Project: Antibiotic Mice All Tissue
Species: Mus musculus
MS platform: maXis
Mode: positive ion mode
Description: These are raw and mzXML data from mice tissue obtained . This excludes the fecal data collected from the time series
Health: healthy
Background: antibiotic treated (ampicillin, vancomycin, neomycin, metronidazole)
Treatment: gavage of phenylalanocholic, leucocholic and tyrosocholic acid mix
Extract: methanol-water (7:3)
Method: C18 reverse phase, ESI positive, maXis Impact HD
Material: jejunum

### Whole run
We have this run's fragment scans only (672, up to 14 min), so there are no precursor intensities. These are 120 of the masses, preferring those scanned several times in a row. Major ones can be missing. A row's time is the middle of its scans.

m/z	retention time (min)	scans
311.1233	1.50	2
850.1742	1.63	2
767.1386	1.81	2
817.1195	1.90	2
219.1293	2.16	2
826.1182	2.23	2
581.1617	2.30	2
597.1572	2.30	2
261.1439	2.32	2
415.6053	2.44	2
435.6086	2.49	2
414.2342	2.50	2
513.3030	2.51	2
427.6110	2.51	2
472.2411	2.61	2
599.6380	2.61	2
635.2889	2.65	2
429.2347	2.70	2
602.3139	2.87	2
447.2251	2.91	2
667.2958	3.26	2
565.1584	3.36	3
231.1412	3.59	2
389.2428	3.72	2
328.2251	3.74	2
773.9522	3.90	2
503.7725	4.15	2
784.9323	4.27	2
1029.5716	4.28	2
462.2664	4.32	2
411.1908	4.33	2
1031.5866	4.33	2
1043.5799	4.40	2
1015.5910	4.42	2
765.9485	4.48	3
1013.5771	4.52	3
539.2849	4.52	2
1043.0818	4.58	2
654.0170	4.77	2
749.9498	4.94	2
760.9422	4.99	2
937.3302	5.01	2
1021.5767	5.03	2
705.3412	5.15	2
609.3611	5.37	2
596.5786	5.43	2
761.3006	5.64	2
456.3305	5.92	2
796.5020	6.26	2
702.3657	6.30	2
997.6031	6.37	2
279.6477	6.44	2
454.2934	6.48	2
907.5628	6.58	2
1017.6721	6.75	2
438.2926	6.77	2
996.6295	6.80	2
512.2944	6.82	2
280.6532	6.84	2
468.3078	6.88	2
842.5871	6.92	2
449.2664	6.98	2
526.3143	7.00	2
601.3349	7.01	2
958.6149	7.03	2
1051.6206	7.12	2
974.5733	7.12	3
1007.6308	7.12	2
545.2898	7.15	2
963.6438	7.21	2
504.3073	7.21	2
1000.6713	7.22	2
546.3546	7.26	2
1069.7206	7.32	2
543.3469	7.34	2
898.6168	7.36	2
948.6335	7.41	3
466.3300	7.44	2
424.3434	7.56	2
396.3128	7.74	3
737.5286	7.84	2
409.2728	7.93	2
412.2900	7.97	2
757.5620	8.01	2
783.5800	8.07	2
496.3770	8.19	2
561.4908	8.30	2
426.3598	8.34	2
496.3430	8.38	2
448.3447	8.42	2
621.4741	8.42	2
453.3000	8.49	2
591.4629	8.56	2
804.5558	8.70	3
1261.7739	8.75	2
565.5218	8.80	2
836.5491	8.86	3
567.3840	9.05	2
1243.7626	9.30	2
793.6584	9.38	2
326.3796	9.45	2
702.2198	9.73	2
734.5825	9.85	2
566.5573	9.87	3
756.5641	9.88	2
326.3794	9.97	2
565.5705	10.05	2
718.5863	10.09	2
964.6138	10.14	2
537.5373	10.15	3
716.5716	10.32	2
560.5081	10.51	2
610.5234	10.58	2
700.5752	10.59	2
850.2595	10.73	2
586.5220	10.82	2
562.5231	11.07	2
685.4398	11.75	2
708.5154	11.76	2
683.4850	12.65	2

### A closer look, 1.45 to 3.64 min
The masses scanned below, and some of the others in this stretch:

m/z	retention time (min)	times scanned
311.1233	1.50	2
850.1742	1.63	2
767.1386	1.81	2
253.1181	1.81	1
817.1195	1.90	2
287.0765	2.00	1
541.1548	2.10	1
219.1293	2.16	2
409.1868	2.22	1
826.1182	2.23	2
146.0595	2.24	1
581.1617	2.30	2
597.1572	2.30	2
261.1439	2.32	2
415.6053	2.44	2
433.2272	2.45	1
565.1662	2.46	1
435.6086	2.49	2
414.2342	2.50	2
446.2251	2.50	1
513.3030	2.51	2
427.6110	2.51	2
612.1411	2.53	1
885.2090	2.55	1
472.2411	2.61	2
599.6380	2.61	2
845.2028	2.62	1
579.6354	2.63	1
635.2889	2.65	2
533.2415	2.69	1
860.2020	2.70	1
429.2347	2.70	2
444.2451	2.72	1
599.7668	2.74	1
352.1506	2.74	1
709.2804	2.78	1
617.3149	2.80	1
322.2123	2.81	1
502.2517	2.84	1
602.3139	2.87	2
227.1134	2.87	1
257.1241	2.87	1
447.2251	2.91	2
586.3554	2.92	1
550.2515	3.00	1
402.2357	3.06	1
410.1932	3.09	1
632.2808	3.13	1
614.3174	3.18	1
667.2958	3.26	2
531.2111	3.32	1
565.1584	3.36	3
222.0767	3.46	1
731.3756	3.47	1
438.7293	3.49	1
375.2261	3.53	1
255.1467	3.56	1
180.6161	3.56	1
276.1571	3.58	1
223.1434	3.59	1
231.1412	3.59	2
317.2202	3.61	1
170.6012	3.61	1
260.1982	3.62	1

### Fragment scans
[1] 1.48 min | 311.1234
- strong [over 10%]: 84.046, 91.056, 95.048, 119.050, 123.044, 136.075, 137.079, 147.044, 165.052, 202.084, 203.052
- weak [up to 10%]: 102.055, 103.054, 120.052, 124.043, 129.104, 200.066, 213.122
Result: Likely Glutamyltyrosine, NC(CCC(=O)NC(Cc1ccc(O)cc1)C(=O)O)C(=O)O (C14H18N2O6, [M+H]+).
Possible structures for C14H18N2O6 [M+H]+ (probability):
  0.89 Glutamyltyrosine, NC(CCC(=O)NC(Cc1ccc(O)cc1)C(=O)O)C(=O)O
  0.11 not listed
Assigned peaks:
  213.122 C10H17N2O3+ (loss of C4H2O3)
  165.052 C4H9N2O5+ (loss of C10H10O)
  147.044 C9H7O2+ (loss of C5H12N2O4)
  136.075 C8H10NO+ tyrosine immonium
  129.104 C6H13N2O+ (loss of C8H6O5)
  123.044 C7H7O2+ (loss of C7H12N2O4)
  119.050 C8H7O+ (loss of C6H12N2O5)
  103.054 C8H7+
  102.055 C4H8NO2+ from *CCC(N)C(=O)O
  95.048 C6H7O+ from *c1ccc(O)cc1
  91.056 C7H7+ benzyl/tropylium
  84.046 C4H6NO+

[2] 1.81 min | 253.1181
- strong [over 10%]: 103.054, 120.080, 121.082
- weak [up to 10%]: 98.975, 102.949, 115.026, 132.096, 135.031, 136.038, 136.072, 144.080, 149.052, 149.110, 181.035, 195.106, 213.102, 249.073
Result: [M+H]+ of C12H16N2O4; a weak lead is H-Phe-Ser-OH, NC(Cc1ccccc1)C(=O)NC(CO)C(=O)O or something close to it.
Assigned peaks:
  144.080 C10H10N+ (loss of C2H7NO4)
  136.038 C7H6NO2+ (loss of C5H11NO2)
  120.080 C8H10N+ (loss of C4H7NO4)
  103.054 C8H7+ (loss of C4H10N2O4)

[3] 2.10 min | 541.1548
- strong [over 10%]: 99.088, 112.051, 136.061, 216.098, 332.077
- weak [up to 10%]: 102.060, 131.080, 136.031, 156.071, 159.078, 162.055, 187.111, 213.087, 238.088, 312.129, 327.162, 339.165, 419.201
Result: Best ion formula, uncertain: C19H26N8O9P+.
Possible structures for C19H25N8O9P [M+H]+ (probability):
  0.39 dCpdA, N=c1ccn(C2CC(OP(=O)(O)OCC3OC(n4cnc5c(N)ncnc54)CC3O)C(CO)O2)c(O)n1
  0.06 dApdC, Nc1ccn(C2CC(O)C(COP(=O)(O)OC3CC(n4cnc5c(N)ncnc54)OC3CO)O2)c(=O)n1
  0.55 not listed

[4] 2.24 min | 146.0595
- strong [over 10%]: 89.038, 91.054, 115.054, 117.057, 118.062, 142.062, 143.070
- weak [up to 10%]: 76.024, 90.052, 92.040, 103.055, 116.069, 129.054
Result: Ion formula C9H8NO+; adduct and structure open.
Assigned peaks:
  103.055 C8H7+ (loss of HNCO)
  91.054 C7H7+ (loss of C2HNO)
  89.038 C7H5+ (loss of C2H3NO)

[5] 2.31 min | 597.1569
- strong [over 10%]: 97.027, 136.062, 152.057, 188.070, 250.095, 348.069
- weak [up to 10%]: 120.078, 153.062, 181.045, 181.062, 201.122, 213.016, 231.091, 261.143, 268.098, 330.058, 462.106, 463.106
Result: [M+H]+ of C20H25N10O10P; a weak lead is Nc1ncnc2c1ncn2C1OC(COP(=O)(O)OC2C(CO)OC(n3cnc4c(N)ncnc43)C2O)C(O)C1O or something close to it.
Possible structures for C20H25N10O10P [M+H]+ (probability):
  0.31 Nc1ncnc2c1ncn2C1OC(COP(=O)(O)OC2C(CO)OC(n3cnc4c(N)ncnc43)C2O)C(O)C1O
  0.10 Nc1ncnc2c1ncn2C1OC(COP(=O)(O)OC2C(O)C(CO)OC2n2cnc3c(N)ncnc32)C(O)C1O
  0.04 Nc1ncnc2c1ncn2C1OC(COP(=O)(O)OCC2OC(n3cnc4c(N)ncnc43)C(O)C2O)C(O)C1O
  0.04 COC1OC(n2cnc3c(N)ncnc32)C(O)C1OP(=O)(O)OCC1OC(n2cnc3c(N)ncnc32)C(O)C1O
  0.51 not listed

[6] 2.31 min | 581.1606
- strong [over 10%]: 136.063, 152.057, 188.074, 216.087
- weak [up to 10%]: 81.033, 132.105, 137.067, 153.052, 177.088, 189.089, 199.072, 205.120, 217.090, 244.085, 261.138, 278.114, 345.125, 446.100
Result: Best ion formula, uncertain: C20H26N10O9P+.
Possible structures for C20H25N10O9P [M+H]+ (probability):
  0.34 Nc1nc2c(ncn2C2CC(O)C(COP(=O)(O)OC3CC(n4cnc5c(N)ncnc54)OC3CO)O2)c(=O)[nH]1
  0.05 Nc1nc2c(ncn2C2CC(OP(=O)(O)OCC3OC(n4cnc5c(N)ncnc54)CC3O)C(CO)O2)c(=O)[nH]1
  0.04 Nc1ncc2ncn(C3CC(OP(=O)(O)OCC4OC(n5cnc6c(=O)[nH]c(N)nc65)CC4O)C(CO)O3)c2n1
  0.57 not listed
Assigned peaks:
  81.033 C5H5O+

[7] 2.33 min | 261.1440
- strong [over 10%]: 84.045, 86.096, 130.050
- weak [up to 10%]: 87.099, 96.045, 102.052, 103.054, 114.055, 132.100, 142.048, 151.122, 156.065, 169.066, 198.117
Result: [M+H]+ of C11H20N2O5; probably gamma-Glutamylleucine, CC(C)CC(NC(=O)CCC(N)C(=O)O)C(=O)O or a near isomer. Likely class: Carboxylic acids and derivatives.
Possible structures for C11H20N2O5 [M+H]+ (probability):
  0.46 gamma-Glutamylleucine, CC(C)CC(NC(=O)CCC(N)C(=O)O)C(=O)O
  0.05 gamma-Glu-Ile, CCC(C)C(NC(=O)CCC(N)C(=O)O)C(=O)O
  0.04 CC(C)CC(NC(CCC(N)=O)C(=O)O)C(=O)O
  0.03 Glu-Leu, CC(C)CC(NC(=O)C(N)CCC(=O)O)C(=O)O
  0.42 not listed
Assigned peaks:
  156.065 C7H10NO3+ (loss of C4H11NO2)
  151.122 C9H15N2+ (loss of C2H6O5)
  142.048 C6H8NO3+ (loss of C5H13NO2)
  130.050 C5H8NO3+ (loss of C6H13NO2)
  114.055 C5H8NO2+ (loss of C6H13NO3)
  96.045 C5H6NO+ (loss of C6H15NO4)
  86.096 C5H12N+ (loss of C6H9NO5)
  84.045 C4H6NO+ (loss of C7H15NO4)

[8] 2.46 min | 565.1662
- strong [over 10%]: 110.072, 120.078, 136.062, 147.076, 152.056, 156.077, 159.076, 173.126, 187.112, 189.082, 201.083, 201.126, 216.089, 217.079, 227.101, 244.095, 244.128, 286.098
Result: Ion C20H26N10O8P+, likely [M+H]+ of C20H25N10O8P; structure open. This scan alone may not settle the call.
Possible structures for C20H25N10O8P [M+H]+ (probability):
  0.21 dApdA, Nc1ncnc2c1ncn2C1CC(O)C(COP(=O)(O)OC2CC(n3cnc4c(N)ncnc43)OC2CO)O1
  0.16 Nc1ncnc2c1ncn2C1CC(O)C(COP(=O)(O)OCC2OC(n3cnc4c(N)ncnc43)CC2O)O1
  0.63 not listed
Assigned peaks:
  159.076 C6H11N2O3+
  147.076 C5H11N2O3+

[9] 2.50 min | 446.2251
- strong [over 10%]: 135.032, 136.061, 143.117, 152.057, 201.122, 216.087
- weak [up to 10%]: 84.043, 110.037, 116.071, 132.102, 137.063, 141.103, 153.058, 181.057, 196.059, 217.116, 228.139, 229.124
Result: Best ion formula, uncertain: C18H32N5O8+. This spectrum alone may not be enough to confirm it.
Assigned peaks:
  228.139 C15H18NO+
  201.122 C9H17N2O3+
  152.057 C5H6N5O+
  143.117 C7H15N2O+
  132.102 C6H14NO2+
  84.043 C4H6NO+

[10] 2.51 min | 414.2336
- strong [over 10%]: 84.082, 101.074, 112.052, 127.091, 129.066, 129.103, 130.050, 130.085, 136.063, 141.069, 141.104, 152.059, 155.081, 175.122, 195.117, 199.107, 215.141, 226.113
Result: Ion C18H32N5O6+, likely [M+H]+ of C18H31N5O6; structure open. This scan alone may not settle the call.
Possible structures for C18H31N5O6 [M+H]+ (probability):
  0.06 CC(C)CC(NC(=O)C(C)N)C(=O)NC(CC(N)=O)C(=O)N1CCCC1C(=O)O (in silico)
  0.04 CCC(C)C(NC(=O)C(C)N)C(=O)NC(CC(N)=O)C(=O)N1CCCC1C(=O)O (in silico)
  0.90 not listed
Assigned peaks:
  226.113 C5H16N5O5+ (loss of C13H16O)
  199.107 C9H15N2O3+
  195.117 C15H15+
  175.122 C11H15N2+
  155.081 C7H11N2O2+
  141.069 C11H9+
  130.085 C6H12NO2+
  130.050 C5H8NO3+
  129.103 C6H13N2O+
  129.066 C5H9N2O2+
  84.082 C5H10N+

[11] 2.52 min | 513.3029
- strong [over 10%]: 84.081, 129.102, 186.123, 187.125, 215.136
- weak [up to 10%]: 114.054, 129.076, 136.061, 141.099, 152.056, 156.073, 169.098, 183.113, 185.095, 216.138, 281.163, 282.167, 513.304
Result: Ion C23H41N6O7+, likely [M+H]+ of C23H40N6O7; structure open.
Possible structures for C23H40N6O7 [M+H]+ (probability):
  0.13 CC(=O)NC(C)C(=O)NCC(=O)NC(CCCCN)C(=O)N1CCCC1C(=O)NC(C(=O)O)C(C)C (in silico)
  0.87 not listed
Assigned peaks:
  513.304 C23H41N6O7+ (precursor)
  186.123 C8H16N3O2+
  169.098 C8H13N2O2+
  129.102 C6H13N2O+
  129.076 C4H9N4O+
  114.054 C5H8NO2+
  84.081 C5H10N+

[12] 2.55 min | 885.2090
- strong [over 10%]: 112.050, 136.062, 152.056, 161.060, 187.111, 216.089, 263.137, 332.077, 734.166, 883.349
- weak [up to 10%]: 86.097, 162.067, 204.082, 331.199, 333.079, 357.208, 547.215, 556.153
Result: Best ion formula, uncertain: C30H39N12O16P2+.
Possible structures for C30H38N12O16P2 [M+H]+ (probability):
  0.34 Cc1cn(C2CC(OP(=O)(O)OCC3OC(n4cnc5c(N)ncnc54)CC3OP(=O)(O)OCC3OC(n4cnc5c(=O)[nH]c(N)nc54)CC3O)C(CO)O2)c(=O)[nH]c1=O
  0.11 Cc1cn(C2CC(O)C(COP(=O)(O)OC3CC(n4cnc5c(=O)[nH]c(N)nc54)OC3COP(=O)(O)OC3CC(n4cnc5c(N)ncnc54)OC3CO)O2)c(=O)[nH]c1=O
  0.09 Cc1cn(C2CC(OP(=O)(O)OCC3OC(n4cnc5c(=O)[nH]c(N)nc54)CC3OP(=O)(O)OCC3OC(n4cnc5c(N)ncnc54)CC3O)C(CO)O2)c(=O)[nH]c1=O
  0.46 not listed
Assigned peaks:
  112.050 C4H6N3O+
  86.097 C5H12N+

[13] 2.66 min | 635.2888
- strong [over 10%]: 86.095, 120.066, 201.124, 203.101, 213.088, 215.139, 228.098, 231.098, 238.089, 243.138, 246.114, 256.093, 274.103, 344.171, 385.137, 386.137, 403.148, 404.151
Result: Ion C25H43N6O13+, likely [M+H]+ of C25H42N6O13; structure open.
Assigned peaks:
  274.103 C10H16N3O6+
  256.093 C10H14N3O5+
  246.114 C14H16NO3+
  238.089 C15H12NO2+
  228.098 C9H14N3O4+
  215.139 C10H19N2O3+
  201.124 C9H17N2O3+
  120.066 C4H10NO3+
  86.095 C5H12N+

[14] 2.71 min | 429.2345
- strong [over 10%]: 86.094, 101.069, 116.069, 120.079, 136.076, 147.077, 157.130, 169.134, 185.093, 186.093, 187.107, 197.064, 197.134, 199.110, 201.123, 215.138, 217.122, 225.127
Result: Best ion formula, uncertain: C19H33N4O7+. This scan alone may not settle the call.
Assigned peaks:
  225.127 C16H17O+
  217.122 C14H17O2+
  215.138 C10H19N2O3+
  201.123 C9H17N2O3+
  197.134 C15H17+
  187.107 C8H15N2O3+
  186.093 C12H12NO+
  185.093 C8H13N2O3+
  169.134 C9H17N2O+
  147.077 C5H11N2O3+
  136.076 C8H10NO+
  120.079 C8H10N+
  101.069 C4H9N2O+

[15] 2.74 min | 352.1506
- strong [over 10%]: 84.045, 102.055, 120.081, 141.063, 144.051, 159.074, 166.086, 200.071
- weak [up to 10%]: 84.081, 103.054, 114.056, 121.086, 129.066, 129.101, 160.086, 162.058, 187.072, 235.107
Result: Best ion formula, uncertain: C16H22N3O6+.
Possible structures for C16H21N3O6 [M+H]+ (probability):
  0.23 Glu-Gly-Phe, NC(CCC(=O)O)C(=O)NCC(=O)NC(Cc1ccccc1)C(=O)O
  0.08 Gly-Glu-Phe, NCC(=O)NC(CCC(=O)O)C(=O)NC(Cc1ccccc1)C(=O)O
  0.05 Asp-Ala-Phe, CC(NC(=O)C(N)CC(=O)O)C(=O)NC(Cc1ccccc1)C(=O)O
  0.04 Ala-Asp-Phe, CC(N)C(=O)NC(CC(=O)O)C(=O)NC(Cc1ccccc1)C(=O)O
  0.60 not listed
Assigned peaks:
  235.107 C12H15N2O3+ (loss of C4H7NO3)
  200.071 C12H10NO2+ (loss of C4H12N2O4)
  187.072 C7H11N2O4+ (loss of C9H11NO2)
  166.086 C9H12NO2+ (loss of C7H10N2O4)
  160.086 C9H10N3+ (loss of C7H12O6)
  129.101 C6H13N2O+
  129.066 C5H9N2O2+
  120.081 C8H10N+
  114.056 C5H8NO2+
  103.054 C8H7+
  102.055 C4H8NO2+
  84.081 C5H10N+
  84.045 C4H6NO+

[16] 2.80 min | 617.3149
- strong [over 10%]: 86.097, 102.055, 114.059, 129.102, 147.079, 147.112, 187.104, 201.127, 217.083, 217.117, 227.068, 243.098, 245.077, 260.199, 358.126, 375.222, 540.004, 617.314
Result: Ion C26H45N6O11+, likely [M+H]+ of C26H44N6O11; structure open. This scan alone may not settle the call.
Assigned peaks:
  617.314 C26H45N6O11+ (precursor)
  358.126 C14H20N3O8+
  201.127 C14H17O+
  147.112 C6H15N2O2+
  129.102 C6H13N2O+
  102.055 C4H8NO2+
  86.097 C5H12N+

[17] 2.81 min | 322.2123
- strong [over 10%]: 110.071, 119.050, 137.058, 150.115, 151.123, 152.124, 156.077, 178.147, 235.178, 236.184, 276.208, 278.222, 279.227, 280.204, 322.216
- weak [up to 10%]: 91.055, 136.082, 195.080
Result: Best ion formula, uncertain: C17H28N3O3+. This scan alone may not settle the call.
Assigned peaks:
  322.216 C17H28N3O3+ (precursor)
  280.204 C15H26N3O2+ (loss of C2H2O)
  278.222 C16H28N3O+ (loss of CO2)
  276.208 C16H26N3O+ (loss of CH2O2)
  235.178 C14H23N2O+ (loss of C3H5NO2)
  156.077 C6H10N3O2+ (loss of C11H18O)
  151.123 C9H15N2+ (loss of C8H13NO3)
  137.058 C8H9O2+ (loss of C9H19N3O)
  119.050 C8H7O+
  110.071 C5H8N3+
  91.055 C7H7+

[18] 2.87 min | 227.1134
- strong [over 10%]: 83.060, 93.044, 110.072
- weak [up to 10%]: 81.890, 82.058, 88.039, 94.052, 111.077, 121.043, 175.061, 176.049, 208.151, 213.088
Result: Ion C9H15N4O3+, likely [M+H]+ of C9H14N4O3; structure open.
Possible structures for C9H14N4O3 [M+H]+ (probability):
  0.12 CC(NC(=O)C(N)Cc1cnc[nH]1)C(=O)O
  0.03 Alanylhistidine, CC(N)C(=O)NC(Cc1cnc[nH]1)C(=O)O
  0.85 not listed
Assigned peaks:
  175.061 C8H7N4O+
  110.072 C5H8N3+ (loss of C4H7NO3)
  93.044 C5H5N2+ (loss of C4H10N2O3)
  88.039 C3H6NO2+ (loss of C6H9N3O)
  83.060 C4H7N2+ (loss of C5H8N2O3)

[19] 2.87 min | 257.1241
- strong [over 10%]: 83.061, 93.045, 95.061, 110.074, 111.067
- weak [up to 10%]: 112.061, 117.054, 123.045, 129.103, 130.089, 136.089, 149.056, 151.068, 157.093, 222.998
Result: Ion C10H17N4O4+, likely [M+H]+ of C10H16N4O4; structure open.
Possible structures for C10H16N4O4 [M+H]+ (probability):
  0.25 Histidylthreonine, CC(O)C(NC(=O)C(N)Cc1c[nH]cn1)C(=O)O
  0.05 Thr-His, CC(O)C(N)C(=O)NC(Cc1cnc[nH]1)C(=O)O
  0.70 not listed
Assigned peaks:
  149.056 C4H9N2O4+ (loss of C6H8N2)
  129.103 C6H13N2O+ (loss of C4H4N2O3)
  123.045 C7H7O2+ (loss of C3H10N4O2)
  117.054 C5H9O3+ (loss of C5H8N4O)
  111.067 C4H7N4+ (loss of C6H10O4)
  95.061 C5H7N2+ (loss of C5H10N2O4)
  93.045 C5H5N2+ (loss of C5H12N2O4)
  83.061 C4H7N2+ (loss of C6H10N2O4)

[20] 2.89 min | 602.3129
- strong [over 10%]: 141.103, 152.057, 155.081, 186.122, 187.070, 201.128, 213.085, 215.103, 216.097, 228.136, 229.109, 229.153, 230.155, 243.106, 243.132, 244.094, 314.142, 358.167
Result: Ion C25H44N7O10+, likely [M+H]+ of C25H43N7O10; structure open. This scan alone may not settle the call.
Assigned peaks:
  229.153 C11H21N2O3+
  213.085 C9H13N2O4+
  201.128 C14H17O+
  187.070 C7H11N2O4+
  155.081 C7H11N2O2+
  141.103 C7H13N2O+

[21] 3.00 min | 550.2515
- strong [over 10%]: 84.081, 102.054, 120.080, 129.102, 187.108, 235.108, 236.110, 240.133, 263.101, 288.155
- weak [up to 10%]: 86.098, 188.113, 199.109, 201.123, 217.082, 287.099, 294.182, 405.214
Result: Ion C25H36N5O9+, likely [M+H]+ of C25H35N5O9; structure open. This scan alone may not settle the call.
Possible structures for C25H35N5O9 [M+H]+ (probability):
  0.17 CC(NC(=O)C1CCCN1C(=O)C(NC(=O)C(Cc1ccccc1)NC(=O)C(N)CC(=O)O)C(C)O)C(=O)O (in silico)
  0.83 not listed
Assigned peaks:
  288.155 C12H22N3O5+
  240.133 C11H18N3O3+
  235.108 C12H15N2O3+
  217.082 C8H13N2O5+
  201.123 C9H17N2O3+
  199.109 C9H15N2O3+
  187.108 C8H15N2O3+
  129.102 C6H13N2O+
  120.080 C8H10N+
  86.098 C5H12N+
  84.081 C5H10N+

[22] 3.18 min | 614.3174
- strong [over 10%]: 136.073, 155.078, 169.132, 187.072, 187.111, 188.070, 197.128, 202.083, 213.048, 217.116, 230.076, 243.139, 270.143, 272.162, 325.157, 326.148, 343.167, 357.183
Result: Ion C26H44N7O10+, likely [M+H]+ of C26H43N7O10; structure open. This scan alone may not settle the call.
Assigned peaks:
  197.128 C10H17N2O2+
  187.111 C13H15O+
  169.132 C9H17N2O+

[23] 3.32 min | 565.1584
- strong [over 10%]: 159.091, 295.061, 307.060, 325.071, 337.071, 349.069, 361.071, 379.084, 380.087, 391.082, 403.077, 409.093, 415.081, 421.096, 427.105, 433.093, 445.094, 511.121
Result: Isoschaftoside, O=c1cc(-c2ccc(O)cc2)oc2c(C3OC(CO)C(O)C(O)C3O)c(O)c(C3OCC(O)C(O)C3O)c(O)c12 or a close isomer (C26H28O14, [M+H]+).
Assigned peaks:
  511.121 C26H23O11+ (loss of 3 H2O)
  421.096 C16H21O13+ (loss of C10H8O)
  415.081 C24H15O7+
  409.093 C15H21O13+ (loss of C11H8O)
  403.077 C23H15O7+
  379.084 C14H19O12+ (loss of C12H10O2)
  337.071 C19H13O6+
  325.071 C18H13O6+
  307.060 C18H11O5+
  295.061 C17H11O5+

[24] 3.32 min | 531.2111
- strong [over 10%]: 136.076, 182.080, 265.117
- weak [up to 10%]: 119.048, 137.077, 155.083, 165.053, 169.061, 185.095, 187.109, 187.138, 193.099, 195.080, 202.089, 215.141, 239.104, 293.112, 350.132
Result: Ion C25H31N4O9+, likely [M+H]+ of C25H30N4O9; structure open.
Possible structures for C25H30N4O9 [M+H]+ (probability):
  0.21 NC(Cc1ccc(O)cc1)C(=O)NC(CCC(=O)O)C(=O)NCC(=O)NC(Cc1ccc(O)cc1)C(=O)O (in silico)
  0.79 not listed
Assigned peaks:
  195.080 C14H11O+
  187.109 C8H15N2O3+
  185.095 C13H13O+
  182.080 C9H12NO3+
  169.061 C7H9N2O3+
  165.053 C9H9O3+
  136.076 C8H10NO+
  119.048 C8H7O+

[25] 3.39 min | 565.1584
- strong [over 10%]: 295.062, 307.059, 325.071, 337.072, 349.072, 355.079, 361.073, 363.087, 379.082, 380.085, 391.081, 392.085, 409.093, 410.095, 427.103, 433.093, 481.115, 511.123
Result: Isoschaftoside, O=c1cc(-c2ccc(O)cc2)oc2c(C3OC(CO)C(O)C(O)C3O)c(O)c(C3OCC(O)C(O)C3O)c(O)c12 or a close isomer (C26H28O14, [M+H]+).
Assigned peaks:
  511.123 C26H23O11+ (loss of 3 H2O)
  481.115 C25H21O10+
  409.093 C15H21O13+ (loss of C11H8O)
  379.082 C14H19O12+ (loss of C12H10O2)
  361.073 C14H17O11+
  355.079 C19H15O7+
  349.072 C13H17O11+
  337.072 C19H13O6+
  325.071 C18H13O6+
  307.059 C18H11O5+
  295.062 C17H11O5+

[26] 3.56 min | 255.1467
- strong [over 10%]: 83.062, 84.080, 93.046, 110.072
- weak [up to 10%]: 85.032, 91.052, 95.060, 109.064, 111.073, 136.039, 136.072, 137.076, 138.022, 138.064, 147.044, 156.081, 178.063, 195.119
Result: Ion C11H19N4O3+, likely [M+H]+ of C11H18N4O3; structure open.
Possible structures for C11H18N4O3 [M+H]+ (probability):
  0.09 histidyl-dl-valine, CC(C)C(NC(=O)C(N)Cc1cnc[nH]1)C(=O)O
  0.06 CC(C)(C)OC(=O)NC(Cc1cnc[nH]1)C(N)=O (in silico)
  0.03 valylhistidine, CC(C)C(N)C(=O)NC(Cc1cnc[nH]1)C(=O)O
  0.82 not listed
Assigned peaks:
  136.072 C3H10N3O3+ (loss of C8H9N)
  136.039 C7H6NO2+ (loss of C4H13N3O)
  110.072 C5H8N3+ (loss of C6H11NO3)
  109.064 C7H9O+ (loss of C4H10N4O2)
  95.060 C5H7N2+ (loss of C6H12N2O3)
  93.046 C5H5N2+ (loss of C6H14N2O3)
  91.052 C7H7+ (loss of C4H12N4O3)
  84.080 C5H10N+ (loss of C6H9N3O3)
  83.062 C4H7N2+ (loss of C7H12N2O3)

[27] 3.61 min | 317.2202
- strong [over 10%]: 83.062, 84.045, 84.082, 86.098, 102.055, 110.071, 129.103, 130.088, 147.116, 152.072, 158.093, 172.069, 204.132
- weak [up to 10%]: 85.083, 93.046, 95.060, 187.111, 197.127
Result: Best ion formula, uncertain: C14H29N4O4+.
Possible structures for C14H28N4O4 [M+H]+ (probability):
  0.15 isoleucylglycyllysine, CCC(C)C(N)C(=O)NCC(=O)NC(CCCCN)C(=O)O
  0.09 glycylisoleucyllysine, CCC(C)C(NC(=O)CN)C(=O)NC(CCCCN)C(=O)O
  0.05 leucylglycyllysine, CC(C)CC(N)C(=O)NCC(=O)NC(CCCCN)C(=O)O
  0.03 Ile-Lys-Gly, CCC(C)C(N)C(=O)NC(CCCCN)C(=O)NCC(=O)O
  0.68 not listed
Assigned peaks:
  197.127 C10H17N2O2+ (loss of C4H12N2O2)
  158.093 C6H12N3O2+ (loss of C8H17NO2)
  152.072 C8H10NO2+
  147.116 C11H15+
  129.103 C6H13N2O+ (loss of C8H16N2O3)
  110.071 C5H8N3+
  102.055 C4H8NO2+
  95.060 C5H7N2+
  93.046 C5H5N2+
  84.082 C5H10N+
  84.045 C4H6NO+
  83.062 C4H7N2+

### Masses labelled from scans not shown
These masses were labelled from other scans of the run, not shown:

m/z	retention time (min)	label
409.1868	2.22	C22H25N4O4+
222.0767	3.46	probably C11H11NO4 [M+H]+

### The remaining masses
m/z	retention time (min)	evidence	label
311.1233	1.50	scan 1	likely Glutamyltyrosine, C14H18N2O6 [M+H]+
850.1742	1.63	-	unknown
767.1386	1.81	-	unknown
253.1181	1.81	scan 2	tentatively H-Phe-Ser-OH or an isomer, C12H16N2O4 [M+H]+
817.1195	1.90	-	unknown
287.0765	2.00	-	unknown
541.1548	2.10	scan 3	tentatively C19H26N8O9P+
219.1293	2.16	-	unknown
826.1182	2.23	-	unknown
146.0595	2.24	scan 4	C9H8NO+
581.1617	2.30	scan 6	tentatively C20H26N10O9P+
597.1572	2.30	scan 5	tentatively Nc1ncnc2c1ncn2C1OC(COP(=O)(O)OC2C(CO)OC(n3cnc4c(N)ncnc43)C2O)C(O)C1O or an isomer, C20H25N10O10P [M+H]+
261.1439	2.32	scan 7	likely gamma-Glutamylleucine or an isomer, C11H20N2O5 [M+H]+
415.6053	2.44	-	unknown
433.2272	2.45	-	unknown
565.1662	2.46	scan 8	probably C20H25N10O8P [M+H]+
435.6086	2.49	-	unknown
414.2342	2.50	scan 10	probably C18H31N5O6 [M+H]+
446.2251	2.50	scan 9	tentatively C18H32N5O8+
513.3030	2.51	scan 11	probably C23H40N6O7 [M+H]+
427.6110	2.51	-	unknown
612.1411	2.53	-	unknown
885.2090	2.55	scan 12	tentatively C30H39N12O16P2+
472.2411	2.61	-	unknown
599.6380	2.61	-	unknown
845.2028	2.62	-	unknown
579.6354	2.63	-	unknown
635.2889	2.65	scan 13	probably C25H42N6O13 [M+H]+
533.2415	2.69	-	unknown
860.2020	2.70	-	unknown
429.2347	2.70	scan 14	tentatively C19H33N4O7+
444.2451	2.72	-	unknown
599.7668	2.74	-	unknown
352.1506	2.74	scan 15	tentatively C16H22N3O6+
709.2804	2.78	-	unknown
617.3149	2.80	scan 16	probably C26H44N6O11 [M+H]+
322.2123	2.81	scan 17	tentatively C17H28N3O3+
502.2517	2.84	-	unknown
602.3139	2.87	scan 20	probably C25H43N7O10 [M+H]+
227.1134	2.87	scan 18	probably C9H14N4O3 [M+H]+
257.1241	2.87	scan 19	probably C10H16N4O4 [M+H]+
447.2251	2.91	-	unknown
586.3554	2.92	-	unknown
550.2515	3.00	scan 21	probably C25H35N5O9 [M+H]+
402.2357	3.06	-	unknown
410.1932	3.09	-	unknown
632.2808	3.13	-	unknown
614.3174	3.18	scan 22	probably C26H43N7O10 [M+H]+
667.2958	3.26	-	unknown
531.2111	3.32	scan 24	probably C25H30N4O9 [M+H]+
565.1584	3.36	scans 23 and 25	Isoschaftoside or an isomer, C26H28O14 [M+H]+
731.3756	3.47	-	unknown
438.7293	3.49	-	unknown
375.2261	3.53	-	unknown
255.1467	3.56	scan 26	probably C11H18N4O3 [M+H]+
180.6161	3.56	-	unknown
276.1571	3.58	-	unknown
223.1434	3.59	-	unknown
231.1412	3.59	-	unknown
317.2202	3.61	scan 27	tentatively C14H29N4O4+
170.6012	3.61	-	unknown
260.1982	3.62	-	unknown